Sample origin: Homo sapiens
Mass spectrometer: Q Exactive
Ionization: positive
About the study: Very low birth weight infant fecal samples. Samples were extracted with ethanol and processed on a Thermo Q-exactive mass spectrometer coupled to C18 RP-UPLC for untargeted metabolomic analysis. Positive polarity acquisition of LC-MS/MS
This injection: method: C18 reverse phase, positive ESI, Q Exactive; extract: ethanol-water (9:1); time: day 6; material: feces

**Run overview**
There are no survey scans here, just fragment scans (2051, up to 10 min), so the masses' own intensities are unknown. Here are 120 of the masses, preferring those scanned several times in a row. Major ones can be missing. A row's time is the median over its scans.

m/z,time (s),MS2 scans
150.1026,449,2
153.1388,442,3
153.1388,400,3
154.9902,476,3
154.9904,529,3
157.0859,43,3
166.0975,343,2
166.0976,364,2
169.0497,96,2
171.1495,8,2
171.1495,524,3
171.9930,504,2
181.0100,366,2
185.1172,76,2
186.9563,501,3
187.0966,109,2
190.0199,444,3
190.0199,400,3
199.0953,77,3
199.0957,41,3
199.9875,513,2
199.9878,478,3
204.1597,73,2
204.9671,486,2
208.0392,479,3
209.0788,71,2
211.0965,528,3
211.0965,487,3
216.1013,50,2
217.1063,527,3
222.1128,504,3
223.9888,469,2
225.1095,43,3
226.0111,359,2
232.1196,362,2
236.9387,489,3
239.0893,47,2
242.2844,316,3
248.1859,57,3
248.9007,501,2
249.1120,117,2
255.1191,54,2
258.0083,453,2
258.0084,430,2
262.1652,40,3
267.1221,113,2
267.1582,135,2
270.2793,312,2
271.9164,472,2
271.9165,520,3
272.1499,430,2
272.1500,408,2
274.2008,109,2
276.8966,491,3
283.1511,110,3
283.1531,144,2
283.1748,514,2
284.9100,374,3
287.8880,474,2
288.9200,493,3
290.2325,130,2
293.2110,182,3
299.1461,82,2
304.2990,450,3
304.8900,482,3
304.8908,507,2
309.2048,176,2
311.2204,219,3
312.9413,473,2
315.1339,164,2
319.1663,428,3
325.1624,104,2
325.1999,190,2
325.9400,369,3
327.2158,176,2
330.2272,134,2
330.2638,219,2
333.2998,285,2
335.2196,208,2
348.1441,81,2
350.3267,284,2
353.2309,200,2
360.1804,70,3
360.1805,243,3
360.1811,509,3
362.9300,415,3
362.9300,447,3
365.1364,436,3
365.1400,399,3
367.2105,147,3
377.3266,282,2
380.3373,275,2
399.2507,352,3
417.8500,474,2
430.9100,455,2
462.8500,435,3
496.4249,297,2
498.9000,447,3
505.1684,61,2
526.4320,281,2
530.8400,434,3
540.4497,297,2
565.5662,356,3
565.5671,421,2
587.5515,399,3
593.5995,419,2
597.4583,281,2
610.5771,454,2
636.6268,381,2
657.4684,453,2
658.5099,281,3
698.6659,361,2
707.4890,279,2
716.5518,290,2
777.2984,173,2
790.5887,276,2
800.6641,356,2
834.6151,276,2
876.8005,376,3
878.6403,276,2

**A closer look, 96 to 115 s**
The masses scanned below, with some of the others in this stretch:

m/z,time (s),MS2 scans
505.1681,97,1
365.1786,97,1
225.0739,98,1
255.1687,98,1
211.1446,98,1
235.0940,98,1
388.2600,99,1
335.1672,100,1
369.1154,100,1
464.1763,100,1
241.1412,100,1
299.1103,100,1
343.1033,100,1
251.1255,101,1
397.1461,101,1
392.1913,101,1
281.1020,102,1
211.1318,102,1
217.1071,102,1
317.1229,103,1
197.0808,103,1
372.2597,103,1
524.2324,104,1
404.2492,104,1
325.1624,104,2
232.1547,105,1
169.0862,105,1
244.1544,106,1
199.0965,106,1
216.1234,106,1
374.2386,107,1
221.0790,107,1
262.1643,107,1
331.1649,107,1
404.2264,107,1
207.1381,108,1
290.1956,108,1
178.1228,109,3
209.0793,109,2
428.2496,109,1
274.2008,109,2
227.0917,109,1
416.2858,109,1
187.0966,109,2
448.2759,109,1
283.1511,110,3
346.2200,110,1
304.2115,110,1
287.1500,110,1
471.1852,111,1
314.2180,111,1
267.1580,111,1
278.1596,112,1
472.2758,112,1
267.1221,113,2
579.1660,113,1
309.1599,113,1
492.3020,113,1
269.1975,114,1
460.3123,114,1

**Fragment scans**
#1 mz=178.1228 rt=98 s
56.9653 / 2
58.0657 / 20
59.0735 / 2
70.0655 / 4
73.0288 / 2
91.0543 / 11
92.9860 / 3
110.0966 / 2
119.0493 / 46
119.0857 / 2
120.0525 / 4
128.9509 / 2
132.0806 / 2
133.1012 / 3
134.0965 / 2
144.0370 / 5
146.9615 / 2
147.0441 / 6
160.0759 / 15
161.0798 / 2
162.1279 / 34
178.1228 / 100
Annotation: C11H16NO+; most likely C11H16NO as [M]+. No structure assigned.
Ranked candidates for C11H16NO [M]+:
  (2-formylphenyl)methyl-trimethylazanium, C[N+](C)(C)Cc1ccccc1C=O: 0.18
  (3-formylphenyl)methyl-trimethylazanium, C[N+](C)(C)Cc1cccc(C=O)c1: 0.05
  trimethyl(phenacyl)azanium, C[N+](C)(C)CC(=O)c1ccccc1: 0.03
  not listed: 0.74
Annotated peaks:
  m/z 178.1228 C11H16NO+ precursor
  m/z 134.0965 C9H12N+ (C2H4O lost)
  m/z 133.1012 C10H13+ (CH3NO lost)
  m/z 132.0806 C9H10N+ (C2H6O lost)
  m/z 119.0857 C9H11+ (C2H5NO lost)
  m/z 119.0493 C8H7O+ (C3H9N lost)
  m/z 91.0543 C7H7+ (C4H9NO lost)
  m/z 70.0655 C4H8N+ (C7H8O lost)
  m/z 58.0657 C3H8N+ (C8H8O lost)

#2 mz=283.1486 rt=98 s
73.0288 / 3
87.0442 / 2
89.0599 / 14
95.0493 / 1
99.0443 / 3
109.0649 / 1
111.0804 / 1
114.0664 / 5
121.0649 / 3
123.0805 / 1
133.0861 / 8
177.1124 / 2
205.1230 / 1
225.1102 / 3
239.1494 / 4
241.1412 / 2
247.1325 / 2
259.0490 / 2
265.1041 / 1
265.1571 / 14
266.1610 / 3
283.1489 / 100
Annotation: By mass alone: 89.0599 C4H9O2+, 87.0442 C4H7O2+, 73.0288 C3H5O2+.

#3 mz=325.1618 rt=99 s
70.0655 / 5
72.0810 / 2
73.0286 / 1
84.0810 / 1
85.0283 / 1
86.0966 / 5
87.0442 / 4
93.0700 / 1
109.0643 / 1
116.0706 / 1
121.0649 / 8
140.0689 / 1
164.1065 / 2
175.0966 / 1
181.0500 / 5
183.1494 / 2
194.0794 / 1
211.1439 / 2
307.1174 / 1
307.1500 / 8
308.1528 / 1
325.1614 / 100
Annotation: Tentative formulas, best first: C12H25N2O8+ 0.37. By mass alone: 116.0706 C5H10NO2+, 93.0700 C7H9+, 87.0442 C4H7O2+, 86.0966 C5H12N+, 85.0283 C4H5O2+, 84.0810 C5H10N+, 73.0286 C3H5O2+, 72.0810 C4H10N+, 70.0655 C4H8N+.

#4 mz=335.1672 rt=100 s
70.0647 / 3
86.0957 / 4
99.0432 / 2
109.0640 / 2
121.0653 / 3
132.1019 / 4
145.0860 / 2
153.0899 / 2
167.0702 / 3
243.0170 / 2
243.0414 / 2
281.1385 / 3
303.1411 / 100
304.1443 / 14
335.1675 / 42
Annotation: Ion formula probably C13H28NaO8+.
Annotated peaks:
  m/z 335.1675 C13H28NaO8+ precursor
  m/z 303.1411 C12H24NaO7+ (CH4O lost)

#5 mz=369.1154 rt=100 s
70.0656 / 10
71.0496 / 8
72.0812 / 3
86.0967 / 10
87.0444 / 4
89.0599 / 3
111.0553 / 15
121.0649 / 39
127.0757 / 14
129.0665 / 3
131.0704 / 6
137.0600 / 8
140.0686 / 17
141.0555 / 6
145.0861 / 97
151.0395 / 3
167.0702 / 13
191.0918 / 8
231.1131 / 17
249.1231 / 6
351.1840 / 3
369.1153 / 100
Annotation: Tentative formulas, best first: C13H17N6O7+ 0.20. By mass alone: 141.0555 C7H9O3+, 111.0553 C5H7N2O+, 86.0967 C5H12N+, 71.0496 C4H7O+, 70.0656 C4H8N+.

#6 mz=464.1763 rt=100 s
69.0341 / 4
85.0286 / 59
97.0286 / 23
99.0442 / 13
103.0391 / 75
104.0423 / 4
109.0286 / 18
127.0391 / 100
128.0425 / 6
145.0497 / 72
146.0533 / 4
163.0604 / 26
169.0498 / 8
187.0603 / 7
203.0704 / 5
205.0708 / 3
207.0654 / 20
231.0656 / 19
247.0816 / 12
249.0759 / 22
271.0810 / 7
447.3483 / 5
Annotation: [M+NH4]+ of C19H26O12; a weak lead is COc1cc(OC2OC(COC(=O)CC(C)(O)CC(=O)O)C(O)C(O)C2O)ccc1O or something close to it.
Ranked candidates for C19H26O12 [M+NH4]+:
  COc1cc(OC2OC(COC(=O)CC(C)(O)CC(=O)O)C(O)C(O)C2O)ccc1O: 0.28
  not listed: 0.72
Annotated peaks:
  m/z 271.0810 C12H15O7+ (C7H15NO5 lost)
  m/z 249.0759 C13H13O5+
  m/z 247.0816 C10H15O7+
  m/z 231.0656 C13H11O4+
  m/z 207.0654 C11H11O4+
  m/z 203.0704 C12H11O3+
  m/z 187.0603 C8H11O5+
  m/z 169.0498 C8H9O4+
  m/z 163.0604 C6H11O5+
  m/z 145.0497 C6H9O4+
  m/z 127.0391 C6H7O3+
  m/z 109.0286 C6H5O2+
  m/z 103.0391 C4H7O3+
  m/z 99.0442 C5H7O2+
  m/z 97.0286 C5H5O2+
  m/z 85.0286 C4H5O2+

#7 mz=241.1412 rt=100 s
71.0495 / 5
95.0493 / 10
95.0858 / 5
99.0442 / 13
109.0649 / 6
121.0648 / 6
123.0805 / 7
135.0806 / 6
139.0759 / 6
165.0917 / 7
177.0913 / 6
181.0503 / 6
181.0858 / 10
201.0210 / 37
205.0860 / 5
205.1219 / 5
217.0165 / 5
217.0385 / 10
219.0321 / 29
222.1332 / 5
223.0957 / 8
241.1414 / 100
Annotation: The ion is C11H22NaO4+. This ion alone may not settle the call.

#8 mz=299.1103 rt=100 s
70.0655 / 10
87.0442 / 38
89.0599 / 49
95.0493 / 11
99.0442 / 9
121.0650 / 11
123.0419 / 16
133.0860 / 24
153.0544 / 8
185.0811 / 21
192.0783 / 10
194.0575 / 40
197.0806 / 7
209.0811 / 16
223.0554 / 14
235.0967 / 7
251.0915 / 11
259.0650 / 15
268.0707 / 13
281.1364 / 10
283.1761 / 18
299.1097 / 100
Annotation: By mass alone: 89.0599 C4H9O2+, 87.0442 C4H7O2+, 70.0655 C4H8N+.

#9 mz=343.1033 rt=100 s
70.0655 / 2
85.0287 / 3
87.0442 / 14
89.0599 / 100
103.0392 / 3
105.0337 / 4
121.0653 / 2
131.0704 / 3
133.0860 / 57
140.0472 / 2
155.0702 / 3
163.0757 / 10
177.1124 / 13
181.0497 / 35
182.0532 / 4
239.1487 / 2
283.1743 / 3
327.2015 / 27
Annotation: C15H19O9+; most likely C15H20O10 as [M+H-H2O]+. No structure assigned. This scan alone may not settle the call.
Ranked candidates for C15H20O10 [M+H-H2O]+:
  COc1cc(C(=O)OCC2OC(O)C(O)C(O)C2O)cc(OC)c1O: 0.31
  Benzoic acid + 1O, 2MeO, O-Hex, COc1cc(C(=O)OC2OC(CO)C(O)C(O)C2O)cc(OC)c1O: 0.05
  not listed: 0.64
Annotated peaks:
  m/z 181.0497 C9H9O4+ (C6H10O5 lost)
  m/z 163.0757 C10H11O2+ (C5H8O7 lost)
  m/z 133.0860 C6H13O3+
  m/z 105.0337 C7H5O+
  m/z 89.0599 C4H9O2+
  m/z 87.0442 C4H7O2+

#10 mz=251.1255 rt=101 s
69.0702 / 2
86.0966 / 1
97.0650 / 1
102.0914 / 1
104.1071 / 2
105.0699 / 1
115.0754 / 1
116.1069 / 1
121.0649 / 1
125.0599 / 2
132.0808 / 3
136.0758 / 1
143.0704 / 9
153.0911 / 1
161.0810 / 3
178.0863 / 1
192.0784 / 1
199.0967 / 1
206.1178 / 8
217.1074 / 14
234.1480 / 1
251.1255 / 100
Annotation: Ion formula probably C12H20NaO4+.

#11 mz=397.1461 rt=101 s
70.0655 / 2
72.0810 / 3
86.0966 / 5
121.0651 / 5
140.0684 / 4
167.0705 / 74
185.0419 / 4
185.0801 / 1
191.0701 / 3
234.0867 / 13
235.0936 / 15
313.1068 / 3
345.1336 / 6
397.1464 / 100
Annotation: [M+Na]+ of C17H26O9; a weak lead is Dihydrosyringin, COc1cc(CCCO)cc(OC)c1OC1OC(CO)C(O)C(O)C1O or something close to it.
Ranked candidates for C17H26O9 [M+Na]+:
  Dihydrosyringin, COc1cc(CCCO)cc(OC)c1OC1OC(CO)C(O)C(O)C1O: 0.41
  not listed: 0.59
Annotated peaks:
  m/z 397.1464 C17H26NaO9+ precursor
  m/z 235.0936 C11H16NaO4+ (C6H10O5 lost)
  m/z 234.0867 C11H15NaO4+•
  m/z 191.0701 C11H11O3+
  m/z 185.0419 C6H10NaO5+
  m/z 167.0705 C9H11O3+
  m/z 121.0651 C8H9O+

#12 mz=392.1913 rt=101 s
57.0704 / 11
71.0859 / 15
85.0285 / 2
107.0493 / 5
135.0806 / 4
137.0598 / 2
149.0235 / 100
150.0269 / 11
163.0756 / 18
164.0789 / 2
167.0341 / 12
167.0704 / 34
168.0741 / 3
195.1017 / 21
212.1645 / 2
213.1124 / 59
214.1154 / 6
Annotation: Appears at about the same time as scan 11, and the two masses fit one molecule, C17H26O9, as [M+Na]+ there and [M+NH4]+ here. [M+NH4]+ of C17H26O9; a weak lead is Dihydrosyringin, COc1cc(CCCO)cc(OC)c1OC1OC(CO)C(O)C(O)C1O or something close to it.
Ranked candidates for C17H26O9 [M+NH4]+:
  Dihydrosyringin, COc1cc(CCCO)cc(OC)c1OC1OC(CO)C(O)C(O)C1O: 0.34
  not listed: 0.66
Annotated peaks:
  m/z 213.1124 C11H17O4+ (C6H13NO5 lost)
  m/z 195.1017 C11H15O3+ (C6H15NO6 lost)
  m/z 167.0704 C9H11O3+
  m/z 167.0341 C8H7O4+
  m/z 163.0756 C10H11O2+
  m/z 149.0235 C8H5O3+
  m/z 107.0493 C7H7O+
  m/z 71.0859 C5H11+
  m/z 57.0704 C4H9+

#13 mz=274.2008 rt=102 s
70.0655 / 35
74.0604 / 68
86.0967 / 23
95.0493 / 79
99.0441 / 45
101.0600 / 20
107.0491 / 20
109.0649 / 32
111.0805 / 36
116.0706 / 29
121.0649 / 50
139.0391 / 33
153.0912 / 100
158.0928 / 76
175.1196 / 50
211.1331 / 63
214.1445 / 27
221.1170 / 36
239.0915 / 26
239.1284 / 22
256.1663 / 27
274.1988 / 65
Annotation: The ion is C14H28NO4+. This scan alone may not settle the call.
Annotated peaks:
  m/z 274.1988 C14H28NO4+ precursor
  m/z 214.1445 C11H20NO3+ (C3H8O lost)
  m/z 211.1331 C12H19O3+
  m/z 139.0391 C7H7O3+
  m/z 121.0649 C8H9O+
  m/z 111.0805 C7H11O+ (C7H17NO3 lost)
  m/z 109.0649 C7H9O+
  m/z 107.0491 C7H7O+
  m/z 101.0600 C5H9O2+ (C9H19NO2 lost)
  m/z 99.0441 C5H7O2+ (C9H21NO2 lost)
  m/z 95.0493 C6H7O+

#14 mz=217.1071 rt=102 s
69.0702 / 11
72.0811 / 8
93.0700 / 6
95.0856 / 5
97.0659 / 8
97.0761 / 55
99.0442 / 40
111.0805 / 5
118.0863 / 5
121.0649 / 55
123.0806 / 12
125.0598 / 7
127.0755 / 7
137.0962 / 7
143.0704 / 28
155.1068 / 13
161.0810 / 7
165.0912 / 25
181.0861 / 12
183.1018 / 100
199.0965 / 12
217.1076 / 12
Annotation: C10H17O5+; most likely C10H16O5 as [M+H]+. No structure assigned. This scan alone may not settle the call.
Annotated peaks:
  m/z 217.1076 C10H17O5+ precursor
  m/z 199.0965 C10H15O4+ (H2O lost)
  m/z 181.0861 C10H13O3+ (2 H2O lost)
  m/z 161.0810 C7H13O4+ (C3H4O lost)
  m/z 155.1068 C9H15O2+ (CH2O3 lost)
  m/z 143.0704 C7H11O3+ (C3H6O2 lost)
  m/z 137.0962 C9H13O+ (CH4O4 lost)
  m/z 127.0755 C7H11O2+ (C3H6O3 lost)
  m/z 125.0598 C7H9O2+ (C3H8O3 lost)
  m/z 123.0806 C8H11O+ (C2H6O4 lost)
  m/z 121.0649 C8H9O+
  m/z 111.0805 C7H11O+ (C3H6O4 lost)
  m/z 99.0442 C5H7O2+ (C5H10O3 lost)
  m/z 97.0659 C6H9O+ (C4H8O4 lost)
  m/z 95.0856 C7H11+ (C3H6O5 lost)
  m/z 93.0700 C7H9+ (C3H8O5 lost)
  m/z 69.0702 C5H9+ (C5H8O5 lost)

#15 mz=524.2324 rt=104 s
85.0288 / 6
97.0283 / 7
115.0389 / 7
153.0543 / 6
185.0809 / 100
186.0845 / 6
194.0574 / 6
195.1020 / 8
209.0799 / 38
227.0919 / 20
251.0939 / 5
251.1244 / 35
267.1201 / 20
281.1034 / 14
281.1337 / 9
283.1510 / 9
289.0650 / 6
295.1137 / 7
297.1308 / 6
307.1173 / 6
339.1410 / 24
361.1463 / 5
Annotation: Ion formula probably C22H38NO13+.
Annotated peaks:
  m/z 281.1034 C14H17O6+
  m/z 227.0919 C11H15O5+
  m/z 209.0799 C11H13O4+
  m/z 195.1020 C11H15O3+
  m/z 185.0809 C9H13O4+
  m/z 153.0543 C8H9O3+
  m/z 115.0389 C5H7O3+
  m/z 97.0283 C5H5O2+
  m/z 85.0288 C4H5O2+

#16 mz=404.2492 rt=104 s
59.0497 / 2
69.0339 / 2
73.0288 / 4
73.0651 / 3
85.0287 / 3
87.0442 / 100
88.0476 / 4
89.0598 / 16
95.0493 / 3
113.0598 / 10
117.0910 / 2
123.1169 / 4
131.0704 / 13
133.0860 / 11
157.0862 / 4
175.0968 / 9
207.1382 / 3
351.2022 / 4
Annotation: Ion formula probably C16H38NO10+. This ion alone may not settle the call.
Annotated peaks:
  m/z 351.2022 C16H31O8+ (2 H2O + NH3 lost)
  m/z 175.0968 C8H15O4+
  m/z 133.0860 C6H13O3+
  m/z 131.0704 C6H11O3+
  m/z 123.1169 C9H15+
  m/z 113.0598 C6H9O2+
  m/z 89.0598 C4H9O2+
  m/z 87.0442 C4H7O2+
  m/z 73.0288 C3H5O2+

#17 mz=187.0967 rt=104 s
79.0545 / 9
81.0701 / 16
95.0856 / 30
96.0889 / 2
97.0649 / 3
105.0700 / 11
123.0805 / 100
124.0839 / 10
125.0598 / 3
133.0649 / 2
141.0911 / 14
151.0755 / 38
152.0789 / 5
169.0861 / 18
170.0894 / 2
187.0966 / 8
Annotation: The ion is C9H15O4+.
Annotated peaks:
  m/z 187.0966 C9H15O4+ precursor
  m/z 169.0861 C9H13O3+ (H2O lost)
  m/z 151.0755 C9H11O2+ (2 H2O lost)
  m/z 141.0911 C8H13O2+ (CH2O2 lost)
  m/z 123.0805 C8H11O+ (CH2O2 + H2O lost)
  m/z 105.0700 C8H9+
  m/z 95.0856 C7H11+ (C2H4O4 lost)
  m/z 81.0701 C6H9+ (C3H6O4 lost)
  m/z 79.0545 C6H7+ (C3H8O4 lost)

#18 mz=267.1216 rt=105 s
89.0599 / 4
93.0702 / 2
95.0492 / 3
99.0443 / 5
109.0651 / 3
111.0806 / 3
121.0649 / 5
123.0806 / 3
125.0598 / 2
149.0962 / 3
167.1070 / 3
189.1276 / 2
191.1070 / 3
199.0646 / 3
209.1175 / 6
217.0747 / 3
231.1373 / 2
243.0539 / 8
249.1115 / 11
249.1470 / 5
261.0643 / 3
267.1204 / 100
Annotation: Mass differences fit H2O to 249.1115, C6H10O4 to 121.0649. By mass alone: 93.0702 C7H9+, 89.0599 C4H9O2+.

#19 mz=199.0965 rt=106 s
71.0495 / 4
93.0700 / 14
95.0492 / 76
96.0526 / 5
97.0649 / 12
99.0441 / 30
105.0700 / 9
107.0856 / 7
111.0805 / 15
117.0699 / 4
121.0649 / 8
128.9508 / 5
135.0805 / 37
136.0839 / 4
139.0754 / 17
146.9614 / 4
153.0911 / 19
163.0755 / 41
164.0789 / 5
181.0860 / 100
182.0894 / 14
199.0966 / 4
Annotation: Appears at about the same time as scan 14, and together they fit one molecule, C10H16O5, as [M+H]+ there and [M+H-H2O]+ here. That would make the ion C10H15O4+.
Annotated peaks:
  m/z 199.0966 C10H15O4+ precursor
  m/z 181.0860 C10H13O3+ (H2O lost)
  m/z 163.0755 C10H11O2+ (2 H2O lost)
  m/z 153.0911 C9H13O2+ (CH2O2 lost)
  m/z 139.0754 C8H11O2+ (C2H4O2 lost)
  m/z 135.0805 C9H11O+ (CH2O2 + H2O lost)
  m/z 121.0649 C8H9O+ (C2H6O3 lost)
  m/z 117.0699 C9H9+
  m/z 111.0805 C7H11O+ (C3H4O3 lost)
  m/z 107.0856 C8H11+ (C2H4O4 lost)
  m/z 105.0700 C8H9+ (C2H6O4 lost)
  m/z 95.0492 C6H7O+ (C4H8O3 lost)

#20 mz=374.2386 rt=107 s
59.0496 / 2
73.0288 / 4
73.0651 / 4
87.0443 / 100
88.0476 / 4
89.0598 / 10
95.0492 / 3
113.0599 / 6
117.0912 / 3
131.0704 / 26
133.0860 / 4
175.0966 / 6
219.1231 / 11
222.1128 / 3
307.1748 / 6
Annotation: Ion formula probably C15H36NO9+.
Ranked candidates for C15H32O9 [M+NH4]+:
  COC(O)COCCOCCOCCOCCOCCOCCO: 0.41
  not listed: 0.59
Annotated peaks:
  m/z 307.1748 C14H27O7+
  m/z 175.0966 C8H15O4+
  m/z 131.0704 C6H11O3+
  m/z 113.0599 C6H9O2+
  m/z 89.0598 C4H9O2+
  m/z 87.0443 C4H7O2+

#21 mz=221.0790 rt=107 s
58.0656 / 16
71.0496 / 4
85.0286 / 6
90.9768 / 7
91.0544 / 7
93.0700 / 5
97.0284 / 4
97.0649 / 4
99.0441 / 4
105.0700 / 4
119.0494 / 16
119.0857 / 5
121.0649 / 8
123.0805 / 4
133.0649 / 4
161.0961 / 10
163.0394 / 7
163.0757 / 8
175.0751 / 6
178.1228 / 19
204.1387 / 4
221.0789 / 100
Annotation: Ion formula probably C10H14NaO4+.
Annotated peaks:
  m/z 221.0789 C10H14NaO4+ precursor
  m/z 163.0757 C10H11O2+
  m/z 133.0649 C9H9O+
  m/z 123.0805 C8H11O+ (C2H3NaO3 lost)
  m/z 121.0649 C8H9O+ (C2H5NaO3 lost)
  m/z 119.0857 C9H11+ (CH3NaO4 lost)
  m/z 119.0494 C8H7O+
  m/z 105.0700 C8H9+ (C2H5NaO4 lost)
  m/z 99.0441 C5H7O2+ (C5H7NaO2 lost)
  m/z 97.0649 C6H9O+ (C4H5NaO3 lost)
  m/z 97.0284 C5H5O2+ (C5H9NaO2 lost)
  m/z 93.0700 C7H9+ (C3H5NaO4 lost)
  m/z 91.0544 C7H7+ (C3H7NaO4 lost)
  m/z 85.0286 C4H5O2+ (C6H9NaO2 lost)
  m/z 71.0496 C4H7O+ (C6H7NaO3 lost)

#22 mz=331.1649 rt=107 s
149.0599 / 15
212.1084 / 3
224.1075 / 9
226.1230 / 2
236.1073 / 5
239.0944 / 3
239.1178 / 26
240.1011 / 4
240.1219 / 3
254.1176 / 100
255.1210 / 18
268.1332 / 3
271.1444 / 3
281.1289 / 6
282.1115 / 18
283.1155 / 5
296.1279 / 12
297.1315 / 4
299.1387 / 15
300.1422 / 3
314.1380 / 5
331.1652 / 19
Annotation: C18H23N2O4+; most likely C18H22N2O4 as [M+H]+. No structure assigned.
Annotated peaks:
  m/z 331.1652 C18H23N2O4+ precursor
  m/z 314.1380 C18H20NO4+ (NH3 lost)
  m/z 299.1387 C17H19N2O3+ (CH4O lost)
  m/z 296.1279 C18H18NO3+ (H2O + NH3 lost)
  m/z 282.1115 C17H16NO3+
  m/z 281.1289 C17H17N2O2+
  m/z 254.1176 C16H16NO2+ (C2H7NO2 lost)
  m/z 240.1011 C15H14NO2+ (C3H9NO2 lost)
  m/z 239.1178 C15H15N2O+ (C3H8O3 lost)
  m/z 236.1073 C16H14NO+
  m/z 224.1075 C15H14NO+ (C3H9NO3 lost)
  m/z 149.0599 C9H9O2+ (C9H14N2O2 lost)

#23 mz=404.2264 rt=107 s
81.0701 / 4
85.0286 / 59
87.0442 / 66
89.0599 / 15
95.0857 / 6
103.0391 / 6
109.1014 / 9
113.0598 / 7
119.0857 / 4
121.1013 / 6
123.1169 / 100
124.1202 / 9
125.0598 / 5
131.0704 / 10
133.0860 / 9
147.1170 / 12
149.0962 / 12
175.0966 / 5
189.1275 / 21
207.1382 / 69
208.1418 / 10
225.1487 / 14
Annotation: [M+NH4]+ of C19H30O8; a weak lead is CC(=O)C=C(O)C1=C(C)CC(OC2OC(CO)C(O)C(O)C2O)CC1(C)C or something close to it. Class: Prenol lipids.
Ranked candidates for C19H30O8 [M+NH4]+:
  CC(=O)C=C(O)C1=C(C)CC(OC2OC(CO)C(O)C(O)C2O)CC1(C)C: 0.30
  CC(=O)C=CC12OC1(C)CC(OC1OC(CO)C(O)C(O)C1O)CC2(C)C: 0.05
  Citroside A, CC(=O)C=C=C1C(C)(C)CC(O)CC1(C)OC1OC(CO)C(O)C(O)C1O: 0.04
  not listed: 0.61
Annotated peaks:
  m/z 225.1487 C13H21O3+ (C6H13NO5 lost)
  m/z 207.1382 C13H19O2+ (C6H15NO6 lost)
  m/z 189.1275 C13H17O+
  m/z 175.0966 C8H15O4+
  m/z 149.0962 C10H13O+
  m/z 147.1170 C11H15+
  m/z 133.0860 C6H13O3+
  m/z 131.0704 C6H11O3+
  m/z 125.0598 C7H9O2+
  m/z 123.1169 C9H15+
  m/z 121.1013 C9H13+
  m/z 119.0857 C9H11+
  m/z 113.0598 C6H9O2+
  m/z 109.1014 C8H13+
  m/z 103.0391 C4H7O3+
  m/z 95.0857 C7H11+
  m/z 89.0599 C4H9O2+
  m/z 87.0442 C4H7O2+
  m/z 85.0286 C4H5O2+
  m/z 81.0701 C6H9+

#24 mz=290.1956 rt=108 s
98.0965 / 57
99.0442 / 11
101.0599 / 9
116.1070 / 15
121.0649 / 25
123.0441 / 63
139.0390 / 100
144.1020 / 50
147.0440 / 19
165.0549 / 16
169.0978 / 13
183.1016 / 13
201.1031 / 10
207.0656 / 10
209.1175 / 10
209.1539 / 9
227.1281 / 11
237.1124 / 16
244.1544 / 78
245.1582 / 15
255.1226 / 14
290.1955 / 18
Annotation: Ion formula probably C14H28NO5+. This scan alone may not settle the call.
Annotated peaks:
  m/z 290.1955 C14H28NO5+ precursor
  m/z 244.1544 C12H22NO4+ (C2H6O lost)
  m/z 227.1281 C12H19O4+
  m/z 209.1539 C13H21O2+
  m/z 209.1175 C12H17O3+
  m/z 147.0440 C9H7O2+
  m/z 144.1020 C7H14NO2+ (C7H14O3 lost)
  m/z 139.0390 C7H7O3+
  m/z 123.0441 C7H7O2+
  m/z 121.0649 C8H9O+
  m/z 116.1070 C6H14NO+ (C8H14O4 lost)
  m/z 101.0599 C5H9O2+ (C9H19NO3 lost)
  m/z 99.0442 C5H7O2+ (C9H21NO3 lost)
  m/z 98.0965 C6H12N+ (C8H16O5 lost)

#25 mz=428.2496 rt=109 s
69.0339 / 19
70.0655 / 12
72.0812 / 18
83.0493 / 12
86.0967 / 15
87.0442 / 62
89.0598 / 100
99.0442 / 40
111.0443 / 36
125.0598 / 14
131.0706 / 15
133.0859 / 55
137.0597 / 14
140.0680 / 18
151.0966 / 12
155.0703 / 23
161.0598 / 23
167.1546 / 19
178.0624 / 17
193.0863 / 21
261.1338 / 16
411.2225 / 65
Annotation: C18H38NO10+; most likely C18H34O10 as [M+NH4]+. No structure assigned.
Ranked candidates for C18H34O10 [M+NH4]+:
  OCCOCCOCCOC1COC2C(OCCOCCOCCO)COC12 (in silico): 0.15
  not listed: 0.85
Annotated peaks:
  m/z 411.2225 C18H35O10+ (NH3 lost)
  m/z 193.0863 C11H13O3+
  m/z 178.0624 C10H10O3+•
  m/z 161.0598 C10H9O2+
  m/z 155.0703 C8H11O3+
  m/z 151.0966 C6H15O4+
  m/z 137.0597 C8H9O2+
  m/z 133.0859 C6H13O3+
  m/z 131.0706 C6H11O3+
  m/z 125.0598 C7H9O2+
  m/z 111.0443 C6H7O2+
  m/z 99.0442 C5H7O2+
  m/z 89.0598 C4H9O2+
  m/z 87.0442 C4H7O2+
  m/z 83.0493 C5H7O+
  m/z 69.0339 C4H5O+

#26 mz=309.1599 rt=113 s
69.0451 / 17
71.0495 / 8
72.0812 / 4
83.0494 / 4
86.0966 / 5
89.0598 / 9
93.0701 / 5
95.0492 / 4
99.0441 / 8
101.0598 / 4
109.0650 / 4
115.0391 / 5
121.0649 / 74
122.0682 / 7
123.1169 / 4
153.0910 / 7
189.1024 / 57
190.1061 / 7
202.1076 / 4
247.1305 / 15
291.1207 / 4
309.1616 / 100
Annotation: C19H21N2O2+; most likely C19H20N2O2 as [M+H]+. No structure assigned.
Annotated peaks:
  m/z 309.1616 C19H21N2O2+ precursor
  m/z 189.1024 C11H13N2O+ (C8H8O lost)
  m/z 153.0910 C9H13O2+ (C10H8N2 lost)
  m/z 123.1169 C9H15+ (C10H6N2O2 lost)
  m/z 121.0649 C8H9O+ (C11H12N2O lost)
  m/z 109.0650 C7H9O+
  m/z 101.0598 C5H9O2+
  m/z 99.0441 C5H7O2+
  m/z 95.0492 C6H7O+
  m/z 93.0701 C7H9+
  m/z 86.0966 C5H12N+
  m/z 83.0494 C5H7O+
  m/z 72.0812 C4H10N+
  m/z 71.0495 C4H7O+
  m/z 69.0451 C3H5N2+

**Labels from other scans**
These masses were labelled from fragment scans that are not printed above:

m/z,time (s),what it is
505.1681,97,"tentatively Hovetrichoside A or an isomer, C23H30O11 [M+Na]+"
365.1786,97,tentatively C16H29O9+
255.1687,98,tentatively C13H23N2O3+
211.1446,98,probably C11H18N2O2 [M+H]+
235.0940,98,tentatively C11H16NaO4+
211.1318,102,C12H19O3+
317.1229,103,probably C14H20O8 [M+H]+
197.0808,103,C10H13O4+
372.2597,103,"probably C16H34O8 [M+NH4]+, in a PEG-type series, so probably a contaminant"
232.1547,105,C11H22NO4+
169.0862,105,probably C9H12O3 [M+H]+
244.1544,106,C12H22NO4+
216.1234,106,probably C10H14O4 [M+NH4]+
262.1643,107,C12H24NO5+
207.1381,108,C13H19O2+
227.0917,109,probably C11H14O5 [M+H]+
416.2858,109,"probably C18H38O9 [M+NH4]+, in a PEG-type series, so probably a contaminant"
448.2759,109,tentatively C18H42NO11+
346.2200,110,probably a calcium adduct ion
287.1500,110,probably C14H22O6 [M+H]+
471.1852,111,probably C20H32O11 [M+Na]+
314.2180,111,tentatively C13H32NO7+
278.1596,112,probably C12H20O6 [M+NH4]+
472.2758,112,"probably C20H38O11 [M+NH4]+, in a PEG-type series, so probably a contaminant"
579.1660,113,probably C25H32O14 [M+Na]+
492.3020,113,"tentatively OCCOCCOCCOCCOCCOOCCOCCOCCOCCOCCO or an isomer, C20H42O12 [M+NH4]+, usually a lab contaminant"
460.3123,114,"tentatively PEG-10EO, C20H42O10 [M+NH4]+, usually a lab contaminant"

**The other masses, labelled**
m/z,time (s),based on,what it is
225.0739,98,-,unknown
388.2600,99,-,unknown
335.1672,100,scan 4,tentatively C13H28NaO8+
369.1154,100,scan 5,unknown
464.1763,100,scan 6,"tentatively COc1cc(OC2OC(COC(=O)CC(C)(O)CC(=O)O)C(O)C(O)C2O)ccc1O or an isomer, C19H26O12 [M+NH4]+"
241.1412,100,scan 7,probably C11H22NaO4+
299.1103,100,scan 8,unknown
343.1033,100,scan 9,probably C15H20O10 [M+H-H2O]+
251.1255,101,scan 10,tentatively C12H20NaO4+
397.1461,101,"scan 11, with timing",probably [M+Na]+ of the molecule that gives 392.1913 (tentatively Dihydrosyringin or an isomer)
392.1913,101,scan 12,"tentatively Dihydrosyringin or an isomer, C17H26O9 [M+NH4]+"
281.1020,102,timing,probably [M+H-2H2O]+ of the molecule that gives 317.1229 (C14H20O8)
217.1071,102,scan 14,probably C10H16O5 [M+H]+
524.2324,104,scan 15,tentatively C22H38NO13+
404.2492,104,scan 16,tentatively C16H38NO10+
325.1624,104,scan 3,unknown
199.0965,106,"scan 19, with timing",probably [M+H-H2O]+ of the molecule that gives 217.1071 (C10H16O5)
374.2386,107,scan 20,tentatively C15H36NO9+
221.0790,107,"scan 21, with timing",probably [M+Na]+ of the molecule that gives 216.1234 (C10H14O4)
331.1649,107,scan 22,probably C18H22N2O4 [M+H]+
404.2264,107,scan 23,"tentatively CC(=O)C=C(O)C1=C(C)CC(OC2OC(CO)C(O)C(O)C2O)CC1(C)C or an isomer, C19H30O8 [M+NH4]+"
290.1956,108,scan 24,tentatively C14H28NO5+
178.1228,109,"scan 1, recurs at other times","probably C11H16NO [M]+ (perhaps background, or a peak's tail)"
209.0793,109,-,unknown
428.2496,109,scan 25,"probably C18H34O10 [M+NH4]+, in a PEG-type series, so probably a contaminant"
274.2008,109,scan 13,probably C14H28NO4+
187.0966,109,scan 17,C9H15O4+
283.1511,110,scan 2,unknown
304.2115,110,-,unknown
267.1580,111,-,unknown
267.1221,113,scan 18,unknown
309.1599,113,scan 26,probably C19H20N2O2 [M+H]+
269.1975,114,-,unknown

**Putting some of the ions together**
- At 101 s, 2 masses probably come from one molecule, tentatively Dihydrosyringin or an isomer (C17H26O9): 392.1913 [M+NH4]+ and 397.1461 [M+Na]+.
- At 102 s, 2 masses probably come from one molecule, C10H16O5: 217.1071 [M+H]+ and 199.0965 [M+H-H2O]+.
- At 103 s, 2 masses probably come from one molecule, C14H20O8: 317.1229 [M+H]+ and 281.1020 [M+H-2H2O]+.
- At 106 s, 2 masses probably come from one molecule, C10H14O4: 216.1234 [M+NH4]+ and 221.0790 [M+Na]+.